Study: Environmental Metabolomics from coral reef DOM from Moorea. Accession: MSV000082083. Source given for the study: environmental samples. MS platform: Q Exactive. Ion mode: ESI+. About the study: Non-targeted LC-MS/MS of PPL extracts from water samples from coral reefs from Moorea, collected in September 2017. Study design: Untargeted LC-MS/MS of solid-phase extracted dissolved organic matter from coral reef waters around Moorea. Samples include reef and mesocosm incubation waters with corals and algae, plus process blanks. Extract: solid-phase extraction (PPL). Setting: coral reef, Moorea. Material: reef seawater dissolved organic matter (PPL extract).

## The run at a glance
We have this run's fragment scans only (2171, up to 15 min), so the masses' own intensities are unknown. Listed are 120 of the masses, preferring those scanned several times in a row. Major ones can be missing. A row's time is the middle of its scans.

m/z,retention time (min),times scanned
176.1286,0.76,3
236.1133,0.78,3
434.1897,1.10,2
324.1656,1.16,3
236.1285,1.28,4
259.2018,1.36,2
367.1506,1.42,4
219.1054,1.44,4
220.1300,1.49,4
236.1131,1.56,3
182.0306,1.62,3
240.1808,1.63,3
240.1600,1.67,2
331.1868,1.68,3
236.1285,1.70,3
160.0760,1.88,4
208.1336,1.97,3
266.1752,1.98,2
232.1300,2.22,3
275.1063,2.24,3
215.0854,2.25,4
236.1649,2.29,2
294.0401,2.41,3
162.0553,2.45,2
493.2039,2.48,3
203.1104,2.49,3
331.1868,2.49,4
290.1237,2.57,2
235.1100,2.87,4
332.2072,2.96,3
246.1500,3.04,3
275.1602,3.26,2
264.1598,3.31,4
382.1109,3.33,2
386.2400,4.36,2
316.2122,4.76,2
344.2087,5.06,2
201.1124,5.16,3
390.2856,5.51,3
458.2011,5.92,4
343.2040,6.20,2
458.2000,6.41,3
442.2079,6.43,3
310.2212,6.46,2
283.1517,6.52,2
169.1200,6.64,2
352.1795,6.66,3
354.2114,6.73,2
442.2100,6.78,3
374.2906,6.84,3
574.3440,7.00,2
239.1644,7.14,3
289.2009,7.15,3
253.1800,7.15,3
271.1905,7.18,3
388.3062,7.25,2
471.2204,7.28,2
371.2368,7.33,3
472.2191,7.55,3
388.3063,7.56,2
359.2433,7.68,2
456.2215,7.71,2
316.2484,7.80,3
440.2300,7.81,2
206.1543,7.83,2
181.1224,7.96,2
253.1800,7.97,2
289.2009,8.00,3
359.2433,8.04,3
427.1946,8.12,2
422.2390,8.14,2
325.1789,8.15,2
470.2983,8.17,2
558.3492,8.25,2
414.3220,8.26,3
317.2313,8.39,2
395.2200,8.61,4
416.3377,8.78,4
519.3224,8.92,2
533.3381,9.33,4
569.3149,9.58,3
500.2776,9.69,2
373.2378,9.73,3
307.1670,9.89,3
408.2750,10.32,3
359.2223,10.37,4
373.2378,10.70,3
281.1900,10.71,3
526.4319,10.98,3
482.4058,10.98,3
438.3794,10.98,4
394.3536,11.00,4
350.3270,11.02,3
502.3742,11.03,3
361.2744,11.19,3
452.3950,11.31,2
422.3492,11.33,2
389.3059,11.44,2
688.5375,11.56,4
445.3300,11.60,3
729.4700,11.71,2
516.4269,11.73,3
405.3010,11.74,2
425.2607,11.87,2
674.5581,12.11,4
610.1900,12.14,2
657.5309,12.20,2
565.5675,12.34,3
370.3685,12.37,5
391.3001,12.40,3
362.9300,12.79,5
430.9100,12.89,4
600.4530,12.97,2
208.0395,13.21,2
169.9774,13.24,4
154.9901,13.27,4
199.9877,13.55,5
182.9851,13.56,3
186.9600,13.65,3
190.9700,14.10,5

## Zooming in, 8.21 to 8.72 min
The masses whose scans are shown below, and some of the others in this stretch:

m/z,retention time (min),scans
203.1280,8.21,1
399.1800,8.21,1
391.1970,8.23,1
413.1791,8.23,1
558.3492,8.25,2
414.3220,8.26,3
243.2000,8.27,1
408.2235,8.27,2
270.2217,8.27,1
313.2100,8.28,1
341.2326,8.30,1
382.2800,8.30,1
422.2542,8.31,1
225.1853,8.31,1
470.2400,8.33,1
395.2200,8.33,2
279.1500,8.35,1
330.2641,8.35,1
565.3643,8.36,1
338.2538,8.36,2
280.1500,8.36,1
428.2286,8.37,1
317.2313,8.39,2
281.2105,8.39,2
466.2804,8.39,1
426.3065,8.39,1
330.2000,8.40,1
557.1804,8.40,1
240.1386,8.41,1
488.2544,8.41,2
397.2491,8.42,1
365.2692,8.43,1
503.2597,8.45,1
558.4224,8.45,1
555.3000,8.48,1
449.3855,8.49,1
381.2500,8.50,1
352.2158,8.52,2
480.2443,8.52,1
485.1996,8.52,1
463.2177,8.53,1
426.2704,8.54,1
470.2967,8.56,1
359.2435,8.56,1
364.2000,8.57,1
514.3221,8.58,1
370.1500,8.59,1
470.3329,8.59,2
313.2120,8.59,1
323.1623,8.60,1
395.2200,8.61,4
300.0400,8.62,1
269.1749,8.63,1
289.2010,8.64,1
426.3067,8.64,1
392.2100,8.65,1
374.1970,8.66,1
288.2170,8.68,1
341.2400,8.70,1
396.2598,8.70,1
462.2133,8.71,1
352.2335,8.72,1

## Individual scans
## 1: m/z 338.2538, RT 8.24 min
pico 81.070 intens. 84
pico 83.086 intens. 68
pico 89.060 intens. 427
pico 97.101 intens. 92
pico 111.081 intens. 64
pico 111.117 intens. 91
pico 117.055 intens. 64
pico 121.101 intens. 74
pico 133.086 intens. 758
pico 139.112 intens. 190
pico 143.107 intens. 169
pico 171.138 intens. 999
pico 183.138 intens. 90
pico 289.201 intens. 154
Ion C16H36NO6+, likely [M+NH4]+ of C16H32O6; structure open. Estimated probability 0.99. Class: Fatty Acyls.
Fragment ions:
- 81.070 = C6H9+
- 83.086 = C6H11+
- 89.060 = C4H9O2+
- 97.101 = C7H13+
- 111.081 = C7H11O+
- 111.117 = C8H15+
- 117.055 = C5H9O3+
- 121.101 = C9H13+
- 133.086 = C6H13O3+
- 139.112 = C9H15O+
- 143.107 = C8H15O2+
- 171.138 = C10H19O2+
- 183.138 = C11H19O2+
- 289.201 = C15H29O5+

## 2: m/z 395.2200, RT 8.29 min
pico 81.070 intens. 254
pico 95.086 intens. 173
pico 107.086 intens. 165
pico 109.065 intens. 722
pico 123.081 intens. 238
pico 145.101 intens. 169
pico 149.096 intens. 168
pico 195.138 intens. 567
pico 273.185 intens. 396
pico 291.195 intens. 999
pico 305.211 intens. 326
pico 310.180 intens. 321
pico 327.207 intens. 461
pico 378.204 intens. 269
Small ions: 149.096 C10H13O+, 145.101 C11H13+, 123.081 C8H11O+, 109.065 C7H9O+, 107.086 C8H11+, 95.086 C7H11+, 81.070 C6H9+.

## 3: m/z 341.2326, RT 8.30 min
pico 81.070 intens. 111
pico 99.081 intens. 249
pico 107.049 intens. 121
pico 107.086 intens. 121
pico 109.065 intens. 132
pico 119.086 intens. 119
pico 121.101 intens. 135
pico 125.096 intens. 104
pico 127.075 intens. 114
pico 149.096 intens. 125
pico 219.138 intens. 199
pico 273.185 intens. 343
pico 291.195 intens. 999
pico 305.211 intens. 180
Ion C19H33O5+, likely [M+H]+ of C19H32O5; structure open. Estimated probability 0.95.
Fragment ions:
- 81.070 = C6H9+
- 99.081 = C6H11O+
- 107.049 = C7H7O+
- 107.086 = C8H11+
- 109.065 = C7H9O+
- 119.086 = C9H11+
- 121.101 = C9H13+
- 125.096 = C8H13O+
- 127.075 = C7H11O2+
- 149.096 = C10H13O+
- 273.185 = C18H25O2+
- 291.195 = C18H27O3+
- 305.211 = C19H29O3+

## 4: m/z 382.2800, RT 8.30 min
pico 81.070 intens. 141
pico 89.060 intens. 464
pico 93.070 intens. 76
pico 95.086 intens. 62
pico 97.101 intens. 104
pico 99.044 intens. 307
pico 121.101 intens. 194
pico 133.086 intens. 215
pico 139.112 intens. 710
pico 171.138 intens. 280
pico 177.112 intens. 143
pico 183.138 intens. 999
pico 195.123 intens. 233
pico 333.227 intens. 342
Ion C18H40NO7+, likely [M+NH4]+ of C18H36O7; structure open. Estimated probability 1.00. Class: Fatty Acyls.
Fragment ions:
- 81.070 = C6H9+
- 89.060 = C4H9O2+
- 93.070 = C7H9+
- 95.086 = C7H11+
- 97.101 = C7H13+
- 99.044 = C5H7O2+
- 121.101 = C9H13+
- 133.086 = C6H13O3+
- 139.112 = C9H15O+
- 171.138 = C10H19O2+
- 177.112 = C8H17O4+
- 183.138 = C11H19O2+
- 195.123 = C8H19O5+
- 333.227 = C17H33O6+

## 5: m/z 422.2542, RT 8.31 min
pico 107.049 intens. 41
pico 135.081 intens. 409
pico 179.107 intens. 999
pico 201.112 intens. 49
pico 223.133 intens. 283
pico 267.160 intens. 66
Ion C23H36NO6+, likely [M+NH4]+ of C23H32O6; structure open. Estimated probability 0.98. Class: Benzene and substituted derivatives.
Candidates for C23H32O6 [M+NH4]+, with the chance of each:
- CC(C)(c1ccc(OCCOCCO)cc1)c1ccc(OCCOCCO)cc1, p=0.18
- CC(C)(c1ccc(OCCO)cc1)c1ccc(OCCOCCOCCO)cc1 (in silico), p=0.18
- other, p=0.64
Fragment ions:
- 107.049 = C7H7O+
- 135.081 = C9H11O+
- 179.107 = C11H15O2+
- 201.112 = C10H17O4+
- 223.133 = C13H19O3+
- 267.160 = C15H23O4+

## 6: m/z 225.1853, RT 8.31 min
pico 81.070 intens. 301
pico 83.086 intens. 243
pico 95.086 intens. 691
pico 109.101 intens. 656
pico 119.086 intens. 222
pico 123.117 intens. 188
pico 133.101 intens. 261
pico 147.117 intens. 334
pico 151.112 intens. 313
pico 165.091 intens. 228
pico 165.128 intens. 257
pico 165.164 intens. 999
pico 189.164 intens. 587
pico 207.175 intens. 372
The ion is C14H25O2+. Estimated probability 1.00.
Fragment ions:
- 81.070 = C6H9+
- 83.086 = C6H11+
- 95.086 = C7H11+
- 109.101 = C8H13+
- 119.086 = C9H11+
- 123.117 = C9H15+
- 147.117 = C11H15+
- 151.112 = C10H15O+
- 165.128 = C11H17O+
- 165.164 = C12H21+
- 189.164 = C14H21+
- 207.175 = C14H23O+

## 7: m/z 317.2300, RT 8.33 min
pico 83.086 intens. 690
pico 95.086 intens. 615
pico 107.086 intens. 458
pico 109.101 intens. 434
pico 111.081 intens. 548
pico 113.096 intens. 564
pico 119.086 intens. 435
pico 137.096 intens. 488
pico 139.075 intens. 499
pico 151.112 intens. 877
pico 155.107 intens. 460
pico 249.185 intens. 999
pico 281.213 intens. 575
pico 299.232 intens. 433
Small ions: 119.086 C9H11+, 113.096 C7H13O+, 111.081 C7H11O+, 109.101 C8H13+, 107.086 C8H11+, 95.086 C7H11+, 83.086 C6H11+.

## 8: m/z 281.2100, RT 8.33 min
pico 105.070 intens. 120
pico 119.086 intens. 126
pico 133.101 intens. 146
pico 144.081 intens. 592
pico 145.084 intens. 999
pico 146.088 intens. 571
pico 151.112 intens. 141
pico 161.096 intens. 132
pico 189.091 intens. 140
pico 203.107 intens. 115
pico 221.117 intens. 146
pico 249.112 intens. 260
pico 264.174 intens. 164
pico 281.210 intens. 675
Small ions: 151.112 C10H15O+, 133.101 C10H13+, 119.086 C9H11+, 105.070 C8H9+.

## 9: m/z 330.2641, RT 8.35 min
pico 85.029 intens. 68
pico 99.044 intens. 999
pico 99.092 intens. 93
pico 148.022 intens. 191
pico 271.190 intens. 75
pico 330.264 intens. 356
The ion is C18H36NO4+. Estimated probability 0.98.
Fragment ions:
- 85.029 = C4H5O2+
- 99.044 = C5H7O2+
- 271.190 = C15H27O4+
- 330.264 = C18H36NO4+ (precursor)

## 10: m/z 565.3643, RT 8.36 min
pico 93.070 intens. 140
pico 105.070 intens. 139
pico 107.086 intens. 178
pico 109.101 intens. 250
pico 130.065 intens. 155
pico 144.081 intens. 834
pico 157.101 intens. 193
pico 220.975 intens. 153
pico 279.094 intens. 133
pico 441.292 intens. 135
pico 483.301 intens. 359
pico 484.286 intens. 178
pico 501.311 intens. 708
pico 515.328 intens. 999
The ion is C34H49N2O5+. Estimated probability 0.95.
Fragment ions:
- 93.070 = C7H9+
- 105.070 = C8H9+
- 107.086 = C8H11+
- 109.101 = C8H13+
- 130.065 = C9H8N+
- 144.081 = C10H10N+
- 157.101 = C12H13+
- 483.301 = C32H39N2O2+
- 484.286 = C32H38NO3+
- 501.311 = C32H41N2O3+
- 515.328 = C33H43N2O3+

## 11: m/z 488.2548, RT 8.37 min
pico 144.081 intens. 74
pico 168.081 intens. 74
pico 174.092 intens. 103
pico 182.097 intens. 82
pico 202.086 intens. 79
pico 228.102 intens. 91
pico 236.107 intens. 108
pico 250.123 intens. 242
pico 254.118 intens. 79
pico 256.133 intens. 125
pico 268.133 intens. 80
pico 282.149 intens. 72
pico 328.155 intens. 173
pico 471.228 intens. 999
Best ion formula, uncertain: C29H34N3O4+. Estimated probability 0.81.
Fragment ions:
- 144.081 = C10H10N+
- 168.081 = C12H10N+
- 174.092 = C11H12NO+
- 182.097 = C13H12N+
- 202.086 = C12H12NO2+
- 228.102 = C14H14NO2+
- 236.107 = C16H14NO+
- 250.123 = C17H16NO+
- 254.118 = C16H16NO2+
- 256.133 = C16H18NO2+
- 268.133 = C17H18NO2+
- 282.149 = C18H20NO2+
- 328.155 = C19H22NO4+
- 471.228 = C29H31N2O4+

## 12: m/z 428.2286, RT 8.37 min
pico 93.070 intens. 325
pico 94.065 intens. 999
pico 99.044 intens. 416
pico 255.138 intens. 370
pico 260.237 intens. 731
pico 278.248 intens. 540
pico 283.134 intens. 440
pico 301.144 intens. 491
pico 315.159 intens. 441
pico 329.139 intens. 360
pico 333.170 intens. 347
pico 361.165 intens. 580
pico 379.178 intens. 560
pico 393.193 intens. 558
The ion is C21H34NO8+. Estimated probability 0.99.
Fragment ions:
- 93.070 = C7H9+
- 99.044 = C5H7O2+
- 260.237 = C18H30N+
- 278.248 = C18H32NO+
- 283.134 = C18H19O3+
- 301.144 = C18H21O4+
- 315.159 = C19H23O4+
- 329.139 = C19H21O5+
- 333.170 = C19H25O5+
- 361.165 = C20H25O6+
- 393.193 = C21H29O7+

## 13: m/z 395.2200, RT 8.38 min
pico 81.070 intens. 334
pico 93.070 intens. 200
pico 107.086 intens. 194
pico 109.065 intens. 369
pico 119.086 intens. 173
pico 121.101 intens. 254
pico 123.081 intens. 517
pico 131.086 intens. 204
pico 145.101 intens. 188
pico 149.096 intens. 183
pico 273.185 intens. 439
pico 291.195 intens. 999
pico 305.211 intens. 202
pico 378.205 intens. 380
Small ions: 149.096 C10H13O+, 145.101 C11H13+, 131.086 C10H11+, 123.081 C8H11O+, 121.101 C9H13+, 119.086 C9H11+, 109.065 C7H9O+, 107.086 C8H11+, 93.070 C7H9+, 81.070 C6H9+.

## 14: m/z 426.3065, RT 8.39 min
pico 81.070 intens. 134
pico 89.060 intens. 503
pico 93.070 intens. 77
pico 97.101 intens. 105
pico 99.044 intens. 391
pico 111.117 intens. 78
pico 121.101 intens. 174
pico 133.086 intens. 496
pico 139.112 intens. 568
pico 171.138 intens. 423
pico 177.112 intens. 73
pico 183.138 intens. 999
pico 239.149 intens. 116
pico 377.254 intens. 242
Ion C20H44NO8+, likely [M+NH4]+ of C20H40O8; structure open. Estimated probability 0.99.
Candidates for C20H40O8 [M+NH4]+, with the chance of each:
- COC(=O)CCCCCCCCOCCOCCOCCOCCOCCO (in silico), p=0.13
- other, p=0.87
Fragment ions:
- 81.070 = C6H9+
- 89.060 = C4H9O2+
- 93.070 = C7H9+
- 97.101 = C7H13+
- 99.044 = C5H7O2+
- 111.117 = C8H15+
- 121.101 = C9H13+
- 133.086 = C6H13O3+
- 139.112 = C9H15O+
- 171.138 = C10H19O2+
- 177.112 = C8H17O4+
- 183.138 = C11H19O2+
- 239.149 = C10H23O6+
- 377.254 = C19H37O7+

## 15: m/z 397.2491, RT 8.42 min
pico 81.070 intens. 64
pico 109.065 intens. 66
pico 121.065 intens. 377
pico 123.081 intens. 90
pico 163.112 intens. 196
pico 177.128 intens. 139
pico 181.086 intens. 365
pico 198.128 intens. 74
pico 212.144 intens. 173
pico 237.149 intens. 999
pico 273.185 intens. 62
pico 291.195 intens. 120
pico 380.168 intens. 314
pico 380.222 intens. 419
The ion is C24H33N2O3+. Estimated probability 0.97.
Fragment ions:
- 81.070 = C6H9+
- 109.065 = C7H9O+
- 121.065 = C8H9O+
- 123.081 = C8H11O+
- 163.112 = C11H15O+
- 177.128 = C12H17O+
- 181.086 = C10H13O3+
- 198.128 = C14H16N+
- 212.144 = C15H18N+
- 237.149 = C14H21O3+
- 273.185 = C18H25O2+
- 291.195 = C18H27O3+
- 380.222 = C24H30NO3+

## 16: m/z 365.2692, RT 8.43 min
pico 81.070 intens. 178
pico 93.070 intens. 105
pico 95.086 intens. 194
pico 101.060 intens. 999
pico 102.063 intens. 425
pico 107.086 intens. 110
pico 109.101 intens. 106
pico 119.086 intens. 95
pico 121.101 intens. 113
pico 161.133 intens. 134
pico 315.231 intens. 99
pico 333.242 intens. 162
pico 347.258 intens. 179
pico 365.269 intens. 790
The ion is C22H37O4+. Estimated probability 0.95.
Fragment ions:
- 81.070 = C6H9+
- 93.070 = C7H9+
- 95.086 = C7H11+
- 101.060 = C5H9O2+
- 107.086 = C8H11+
- 109.101 = C8H13+
- 119.086 = C9H11+
- 121.101 = C9H13+
- 161.133 = C12H17+
- 315.231 = C21H31O2+
- 333.242 = C21H33O3+
- 347.258 = C22H35O3+
- 365.269 = C22H37O4+ (precursor)

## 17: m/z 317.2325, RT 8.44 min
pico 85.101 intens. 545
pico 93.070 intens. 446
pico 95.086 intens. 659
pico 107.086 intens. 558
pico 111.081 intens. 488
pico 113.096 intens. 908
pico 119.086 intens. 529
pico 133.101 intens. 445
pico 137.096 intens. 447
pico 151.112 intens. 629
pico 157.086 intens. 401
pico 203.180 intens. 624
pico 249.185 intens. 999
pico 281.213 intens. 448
Ion C17H33O5+, likely [M+H]+ of C17H32O5; structure open. Estimated probability 0.97.
Fragment ions:
- 85.101 = C6H13+
- 93.070 = C7H9+
- 95.086 = C7H11+
- 107.086 = C8H11+
- 111.081 = C7H11O+
- 113.096 = C7H13O+
- 119.086 = C9H11+
- 133.101 = C10H13+
- 137.096 = C9H13O+
- 151.112 = C10H15O+
- 157.086 = C8H13O3+
- 203.180 = C15H23+
- 249.185 = C16H25O2+

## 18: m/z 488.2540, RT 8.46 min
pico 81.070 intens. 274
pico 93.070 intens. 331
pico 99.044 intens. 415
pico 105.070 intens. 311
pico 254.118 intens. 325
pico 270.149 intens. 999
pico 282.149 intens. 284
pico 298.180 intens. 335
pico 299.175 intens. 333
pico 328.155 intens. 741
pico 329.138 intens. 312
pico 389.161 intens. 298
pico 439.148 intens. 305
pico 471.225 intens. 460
Best ion formula, uncertain: C29H34N3O4+. This scan alone may not settle the call. Estimated probability 0.75.
Fragment ions:
- 81.070 = C6H9+
- 93.070 = C7H9+
- 99.044 = C5H7O2+
- 105.070 = C8H9+
- 254.118 = C16H16NO2+
- 270.149 = C17H20NO2+
- 282.149 = C18H20NO2+
- 298.180 = C19H24NO2+
- 299.175 = C18H23N2O2+
- 328.155 = C19H22NO4+
- 329.138 = C17H19N3O4+•
- 389.161 = C24H23NO4+•

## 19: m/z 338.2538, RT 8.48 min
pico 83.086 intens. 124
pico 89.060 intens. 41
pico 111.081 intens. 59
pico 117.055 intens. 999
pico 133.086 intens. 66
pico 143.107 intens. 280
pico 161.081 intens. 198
Ion C16H36NO6+, likely [M+NH4]+ of C16H32O6; structure open. Estimated probability 0.85.
Fragment ions:
- 83.086 = C6H11+
- 89.060 = C4H9O2+
- 111.081 = C7H11O+
- 117.055 = C5H9O3+
- 133.086 = C6H13O3+
- 143.107 = C8H15O2+
- 161.081 = C7H13O4+

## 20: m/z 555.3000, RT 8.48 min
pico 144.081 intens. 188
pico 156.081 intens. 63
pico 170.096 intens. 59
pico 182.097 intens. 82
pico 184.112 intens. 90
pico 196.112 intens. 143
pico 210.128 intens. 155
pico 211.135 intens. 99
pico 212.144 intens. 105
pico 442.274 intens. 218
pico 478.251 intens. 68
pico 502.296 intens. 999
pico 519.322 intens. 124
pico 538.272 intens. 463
Best ion formula, uncertain: C32H44ClN2O4+. Estimated probability 0.80.
Fragment ions:
- 144.081 = C10H10N+
- 156.081 = C11H10N+
- 170.096 = C12H12N+
- 182.097 = C13H12N+
- 184.112 = C13H14N+
- 196.112 = C14H14N+
- 210.128 = C15H16N+
- 212.144 = C15H18N+
- 442.274 = C30H36NO2+
- 478.251 = C30H37ClNO2+
- 502.296 = C29H43ClN2O3+•
- 519.322 = C32H43N2O4+
- 538.272 = C32H41ClNO4+

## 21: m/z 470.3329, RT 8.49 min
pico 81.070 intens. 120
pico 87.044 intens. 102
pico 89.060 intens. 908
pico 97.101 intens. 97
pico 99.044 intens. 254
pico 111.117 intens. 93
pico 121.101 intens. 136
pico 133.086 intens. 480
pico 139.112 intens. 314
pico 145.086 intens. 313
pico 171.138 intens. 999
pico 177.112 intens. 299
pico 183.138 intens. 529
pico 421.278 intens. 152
Ion C22H48NO9+, likely [M+NH4]+ of C22H44O9; structure open. Estimated probability 0.99.
Fragment ions:
- 81.070 = C6H9+
- 87.044 = C4H7O2+
- 89.060 = C4H9O2+
- 97.101 = C7H13+
- 99.044 = C5H7O2+
- 111.117 = C8H15+
- 121.101 = C9H13+
- 133.086 = C6H13O3+
- 139.112 = C9H15O+
- 145.086 = C7H13O3+
- 171.138 = C10H19O2+
- 177.112 = C8H17O4+
- 183.138 = C11H19O2+

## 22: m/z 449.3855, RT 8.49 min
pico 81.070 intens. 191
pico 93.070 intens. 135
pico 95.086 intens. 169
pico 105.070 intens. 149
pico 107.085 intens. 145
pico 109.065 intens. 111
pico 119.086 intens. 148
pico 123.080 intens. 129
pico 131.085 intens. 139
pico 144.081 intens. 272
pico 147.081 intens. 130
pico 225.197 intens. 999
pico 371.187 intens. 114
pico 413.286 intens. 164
The ion is C26H49N4O2+. Estimated probability 0.93.
Fragment ions:
- 81.070 = C6H9+
- 93.070 = C7H9+
- 95.086 = C7H11+
- 105.070 = C8H9+
- 107.085 = C8H11+
- 109.065 = C7H9O+
- 119.086 = C9H11+
- 123.080 = C8H11O+
- 131.085 = C10H11+
- 144.081 = C10H10N+
- 147.081 = C10H11O+
- 225.197 = C13H25N2O+

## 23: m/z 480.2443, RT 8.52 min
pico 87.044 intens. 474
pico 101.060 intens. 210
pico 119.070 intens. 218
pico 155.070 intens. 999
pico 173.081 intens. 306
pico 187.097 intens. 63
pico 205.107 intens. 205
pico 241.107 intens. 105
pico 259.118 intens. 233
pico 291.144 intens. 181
Ion C21H38NO11+, likely [M+NH4]+ of C21H34O11; structure open. Estimated probability 0.99. Class: Carboxylic acids and derivatives.
Candidates for C21H34O11 [M+NH4]+, with the chance of each:
- COC(=O)CC(C)OC(=O)CC(C)OC(=O)CC(C)OC(=O)CC(C)OC(=O)CC(C)O (in silico), p=0.18
- other, p=0.82
Fragment ions:
- 87.044 = C4H7O2+
- 101.060 = C5H9O2+
- 119.070 = C5H11O3+
- 155.070 = C8H11O3+
- 173.081 = C8H13O4+
- 187.097 = C9H15O4+
- 205.107 = C9H17O5+
- 241.107 = C12H17O5+
- 259.118 = C12H19O6+
- 291.144 = C13H23O7+

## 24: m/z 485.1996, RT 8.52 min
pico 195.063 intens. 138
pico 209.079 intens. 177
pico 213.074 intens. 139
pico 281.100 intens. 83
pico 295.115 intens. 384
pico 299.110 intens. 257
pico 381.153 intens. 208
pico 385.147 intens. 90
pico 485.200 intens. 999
Appears at about the same time as scan 23, and together they fit one molecule, C21H34O11, as [M+NH4]+ there and [M+Na]+ here. The ion is then C21H34NaO11+.
Candidates for C21H34O11 [M+Na]+, with the chance of each:
- COC(=O)CC(C)OC(=O)CC(C)OC(=O)CC(C)OC(=O)CC(C)OC(=O)CC(C)O (in silico), p=0.23
- other, p=0.77
Fragment ions:
- 195.063 = C8H12NaO4+
- 209.079 = C9H14NaO4+
- 213.074 = C8H14NaO5+
- 281.100 = C12H18NaO6+
- 295.115 = C13H20NaO6+
- 299.110 = C12H20NaO7+
- 381.153 = C17H26NaO8+
- 385.147 = C16H26NaO9+
- 485.200 = C21H34NaO11+ (precursor)

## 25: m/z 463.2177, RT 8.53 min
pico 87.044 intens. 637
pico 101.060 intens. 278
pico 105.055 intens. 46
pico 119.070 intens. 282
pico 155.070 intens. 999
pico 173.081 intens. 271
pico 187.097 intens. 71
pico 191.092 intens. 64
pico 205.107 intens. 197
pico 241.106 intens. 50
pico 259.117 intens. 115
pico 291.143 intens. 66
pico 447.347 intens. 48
Comes out with scan 23, and together they fit one molecule, C21H34O11, as [M+NH4]+ there and [M+H]+ here. The ion is then C21H35O11+.
Fragment ions:
- 87.044 = C4H7O2+
- 101.060 = C5H9O2+
- 105.055 = C4H9O3+
- 119.070 = C5H11O3+
- 155.070 = C8H11O3+
- 173.081 = C8H13O4+
- 187.097 = C9H15O4+
- 191.092 = C8H15O5+
- 205.107 = C9H17O5+
- 259.117 = C12H19O6+
- 291.143 = C13H23O7+

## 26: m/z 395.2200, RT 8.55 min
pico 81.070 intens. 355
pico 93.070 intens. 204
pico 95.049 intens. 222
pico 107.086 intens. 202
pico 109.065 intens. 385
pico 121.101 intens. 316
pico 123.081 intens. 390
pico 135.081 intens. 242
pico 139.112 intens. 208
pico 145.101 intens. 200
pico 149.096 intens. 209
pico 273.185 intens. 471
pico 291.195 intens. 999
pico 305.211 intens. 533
Candidate ion formulas, none certain: C23H32NaO4+, score 0.10. Small ions: 149.096 C10H13O+, 145.101 C11H13+, 139.112 C9H15O+, 135.081 C9H11O+, 123.081 C8H11O+, 121.101 C9H13+, 109.065 C7H9O+, 107.086 C8H11+, 95.049 C6H7O+, 93.070 C7H9+, 81.070 C6H9+.

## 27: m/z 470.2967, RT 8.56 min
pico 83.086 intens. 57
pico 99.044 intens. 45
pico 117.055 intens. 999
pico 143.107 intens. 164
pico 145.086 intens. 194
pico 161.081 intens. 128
Ion C21H44NO10+, likely [M+NH4]+ of C21H40O10; structure open. Estimated probability 0.98. Class: Carboxylic acids and derivatives.
Fragment ions:
- 83.086 = C6H11+
- 99.044 = C5H7O2+
- 117.055 = C5H9O3+
- 143.107 = C8H15O2+
- 145.086 = C7H13O3+
- 161.081 = C7H13O4+

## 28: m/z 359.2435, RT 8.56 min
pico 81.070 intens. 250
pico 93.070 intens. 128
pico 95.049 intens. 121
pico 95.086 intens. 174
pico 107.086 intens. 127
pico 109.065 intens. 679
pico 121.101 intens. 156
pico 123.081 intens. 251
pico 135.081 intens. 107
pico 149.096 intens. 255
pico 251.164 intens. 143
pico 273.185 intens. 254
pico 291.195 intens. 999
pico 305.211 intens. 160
Ion C19H35O6+, likely [M+H]+ of C19H34O6; structure open. Estimated probability 0.96. Class: Fatty Acyls.
Fragment ions:
- 81.070 = C6H9+
- 93.070 = C7H9+
- 95.049 = C6H7O+
- 95.086 = C7H11+
- 107.086 = C8H11+
- 109.065 = C7H9O+
- 121.101 = C9H13+
- 123.081 = C8H11O+
- 135.081 = C9H11O+
- 149.096 = C10H13O+
- 273.185 = C18H25O2+
- 291.195 = C18H27O3+
- 305.211 = C19H29O3+

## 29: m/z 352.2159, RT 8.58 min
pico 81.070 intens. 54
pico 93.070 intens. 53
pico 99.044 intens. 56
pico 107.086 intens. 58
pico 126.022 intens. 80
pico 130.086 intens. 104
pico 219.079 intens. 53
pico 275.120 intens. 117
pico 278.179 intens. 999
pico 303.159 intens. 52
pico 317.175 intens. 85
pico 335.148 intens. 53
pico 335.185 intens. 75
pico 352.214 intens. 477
Ion C16H34NO5S+, likely [M+H]+ of C16H33NO5S; structure open. This scan alone may not settle the call. Estimated probability 0.71.
Fragment ions:
- 81.070 = C6H9+
- 93.070 = C7H9+
- 99.044 = C5H7O2+
- 107.086 = C8H11+
- 126.022 = C2H8NO3S+
- 130.086 = C6H12NO2+
- 278.179 = C13H28NO3S+
- 352.214 = C16H34NO5S+ (precursor)

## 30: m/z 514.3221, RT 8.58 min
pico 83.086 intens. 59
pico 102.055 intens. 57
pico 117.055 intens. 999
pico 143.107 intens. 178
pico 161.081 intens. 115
Ion C23H48NO11+, likely [M+NH4]+ of C23H44O11; structure open. Estimated probability 0.94.
Fragment ions:
- 83.086 = C6H11+
- 117.055 = C5H9O3+
- 143.107 = C8H15O2+
- 161.081 = C7H13O4+

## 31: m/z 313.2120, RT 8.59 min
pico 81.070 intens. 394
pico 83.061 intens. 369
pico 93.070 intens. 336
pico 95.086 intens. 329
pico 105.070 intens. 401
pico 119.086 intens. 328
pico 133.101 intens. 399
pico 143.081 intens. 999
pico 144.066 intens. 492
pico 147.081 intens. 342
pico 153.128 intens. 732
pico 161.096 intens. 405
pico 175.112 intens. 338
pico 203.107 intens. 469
Best ion formula, uncertain: C16H29N2O4+. This scan alone may not settle the call. Estimated probability 0.85.
Fragment ions:
- 81.070 = C6H9+
- 83.061 = C4H7N2+
- 93.070 = C7H9+
- 95.086 = C7H11+
- 105.070 = C8H9+
- 119.086 = C9H11+
- 133.101 = C10H13+
- 143.081 = C6H11N2O2+
- 144.066 = C6H10NO3+
- 147.081 = C10H11O+
- 153.128 = C10H17O+
- 161.096 = C11H13O+
- 203.107 = C13H15O2+

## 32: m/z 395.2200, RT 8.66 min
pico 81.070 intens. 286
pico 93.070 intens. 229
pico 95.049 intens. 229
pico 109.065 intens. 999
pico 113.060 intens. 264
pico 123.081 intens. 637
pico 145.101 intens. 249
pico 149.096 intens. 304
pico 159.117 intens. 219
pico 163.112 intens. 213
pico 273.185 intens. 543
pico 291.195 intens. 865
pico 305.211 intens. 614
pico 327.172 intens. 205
Candidate ion formulas, none certain: C23H32NaO4+, score 0.10. Small ions: 163.112 C11H15O+, 159.117 C12H15+, 149.096 C10H13O+, 145.101 C11H13+, 123.081 C8H11O+, 113.060 C6H9O2+, 109.065 C7H9O+, 95.049 C6H7O+, 93.070 C7H9+, 81.070 C6H9+.

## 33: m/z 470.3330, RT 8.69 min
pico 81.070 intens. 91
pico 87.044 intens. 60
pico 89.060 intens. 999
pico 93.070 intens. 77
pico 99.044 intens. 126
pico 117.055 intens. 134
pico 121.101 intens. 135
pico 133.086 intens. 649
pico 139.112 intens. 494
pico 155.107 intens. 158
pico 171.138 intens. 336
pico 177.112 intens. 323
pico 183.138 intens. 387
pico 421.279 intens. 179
Ion C22H48NO9+, likely [M+NH4]+ of C22H44O9; structure open. Estimated probability 0.96.
Fragment ions:
- 81.070 = C6H9+
- 87.044 = C4H7O2+
- 89.060 = C4H9O2+
- 93.070 = C7H9+
- 99.044 = C5H7O2+
- 117.055 = C5H9O3+
- 121.101 = C9H13+
- 133.086 = C6H13O3+
- 139.112 = C9H15O+
- 155.107 = C9H15O2+
- 171.138 = C10H19O2+
- 177.112 = C8H17O4+
- 183.138 = C11H19O2+
- 421.279 = C21H41O8+

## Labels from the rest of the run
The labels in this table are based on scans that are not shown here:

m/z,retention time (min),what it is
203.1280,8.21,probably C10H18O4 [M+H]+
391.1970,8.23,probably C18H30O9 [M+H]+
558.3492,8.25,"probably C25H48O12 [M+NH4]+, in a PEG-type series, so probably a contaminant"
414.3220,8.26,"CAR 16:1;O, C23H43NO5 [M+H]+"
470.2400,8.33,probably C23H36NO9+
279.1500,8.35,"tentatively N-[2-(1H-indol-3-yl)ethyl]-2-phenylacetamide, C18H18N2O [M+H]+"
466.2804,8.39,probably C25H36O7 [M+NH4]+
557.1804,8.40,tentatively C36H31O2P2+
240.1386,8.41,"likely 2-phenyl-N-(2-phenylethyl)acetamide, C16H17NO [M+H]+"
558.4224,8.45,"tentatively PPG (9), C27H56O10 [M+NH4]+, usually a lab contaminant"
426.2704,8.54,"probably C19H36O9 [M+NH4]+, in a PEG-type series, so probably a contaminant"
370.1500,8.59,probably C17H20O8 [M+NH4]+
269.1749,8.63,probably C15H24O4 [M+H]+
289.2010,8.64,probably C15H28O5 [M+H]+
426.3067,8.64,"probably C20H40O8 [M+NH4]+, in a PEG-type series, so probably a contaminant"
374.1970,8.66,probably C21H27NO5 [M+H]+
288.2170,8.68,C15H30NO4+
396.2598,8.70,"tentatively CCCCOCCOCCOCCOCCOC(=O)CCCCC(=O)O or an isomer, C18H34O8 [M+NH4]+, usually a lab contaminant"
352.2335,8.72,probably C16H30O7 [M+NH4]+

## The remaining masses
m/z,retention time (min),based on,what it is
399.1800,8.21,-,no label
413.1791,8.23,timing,probably [M+Na]+ of the molecule that gives 391.1970 (C18H30O9)
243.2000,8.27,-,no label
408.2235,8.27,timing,probably [M+NH4]+ of the molecule that gives 391.1970 (C18H30O9)
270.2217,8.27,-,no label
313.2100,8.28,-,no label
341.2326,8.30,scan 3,probably C19H32O5 [M+H]+
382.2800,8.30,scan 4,"probably C18H36O7 [M+NH4]+, in a PEG-type series, so probably a contaminant"
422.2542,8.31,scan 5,probably C23H32O6 [M+NH4]+
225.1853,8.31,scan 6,C14H25O2+
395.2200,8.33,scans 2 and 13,no label
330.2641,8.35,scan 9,C18H36NO4+
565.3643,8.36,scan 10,C34H49N2O5+
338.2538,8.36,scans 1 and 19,"probably C16H32O6 [M+NH4]+, in a PEG-type series, so probably a contaminant"
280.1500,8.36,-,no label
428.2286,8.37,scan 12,C21H34NO8+
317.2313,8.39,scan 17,probably C17H32O5 [M+H]+
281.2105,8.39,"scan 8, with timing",probably [M+H-2H2O]+ of the molecule that gives 317.2313 (C17H32O5)
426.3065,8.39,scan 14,"probably C20H40O8 [M+NH4]+, in a PEG-type series, so probably a contaminant"
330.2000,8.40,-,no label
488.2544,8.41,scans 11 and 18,tentatively C29H34N3O4+
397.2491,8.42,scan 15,C24H33N2O3+
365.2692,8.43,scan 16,C22H37O4+
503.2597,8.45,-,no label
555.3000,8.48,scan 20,tentatively C32H44ClN2O4+
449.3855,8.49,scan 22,C26H49N4O2+
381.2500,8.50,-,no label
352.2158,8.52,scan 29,probably C16H33NO5S [M+H]+
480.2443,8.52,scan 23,probably C21H34O11 [M+NH4]+
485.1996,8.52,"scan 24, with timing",probably [M+Na]+ of the molecule that gives 480.2443 (C21H34O11)
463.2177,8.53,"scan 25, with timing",probably [M+H]+ of the molecule that gives 480.2443 (C21H34O11)
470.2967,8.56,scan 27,"probably C21H40O10 [M+NH4]+, in a PEG-type series, so probably a contaminant"
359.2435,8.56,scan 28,probably C19H34O6 [M+H]+
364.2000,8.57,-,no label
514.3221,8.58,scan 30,"probably C23H44O11 [M+NH4]+, in a PEG-type series, so probably a contaminant"
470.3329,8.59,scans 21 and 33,"probably C22H44O9 [M+NH4]+, in a PEG-type series, so probably a contaminant"
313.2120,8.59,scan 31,tentatively C16H29N2O4+
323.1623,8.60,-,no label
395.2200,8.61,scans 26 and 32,no label
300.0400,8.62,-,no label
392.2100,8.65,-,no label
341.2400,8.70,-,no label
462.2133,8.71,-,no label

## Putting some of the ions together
- At 8.23 min, 3 masses probably come from one molecule, C18H30O9: 391.1970 [M+H]+, 413.1791 [M+Na]+ and 408.2235 [M+NH4]+.
- At 8.39 min, 2 masses probably come from one molecule, C17H32O5: 317.2313 [M+H]+ and 281.2105 [M+H-2H2O]+.
- At 8.52 min, 3 masses probably come from one molecule, C21H34O11: 480.2443 [M+NH4]+, 463.2177 [M+H]+ and 485.1996 [M+Na]+.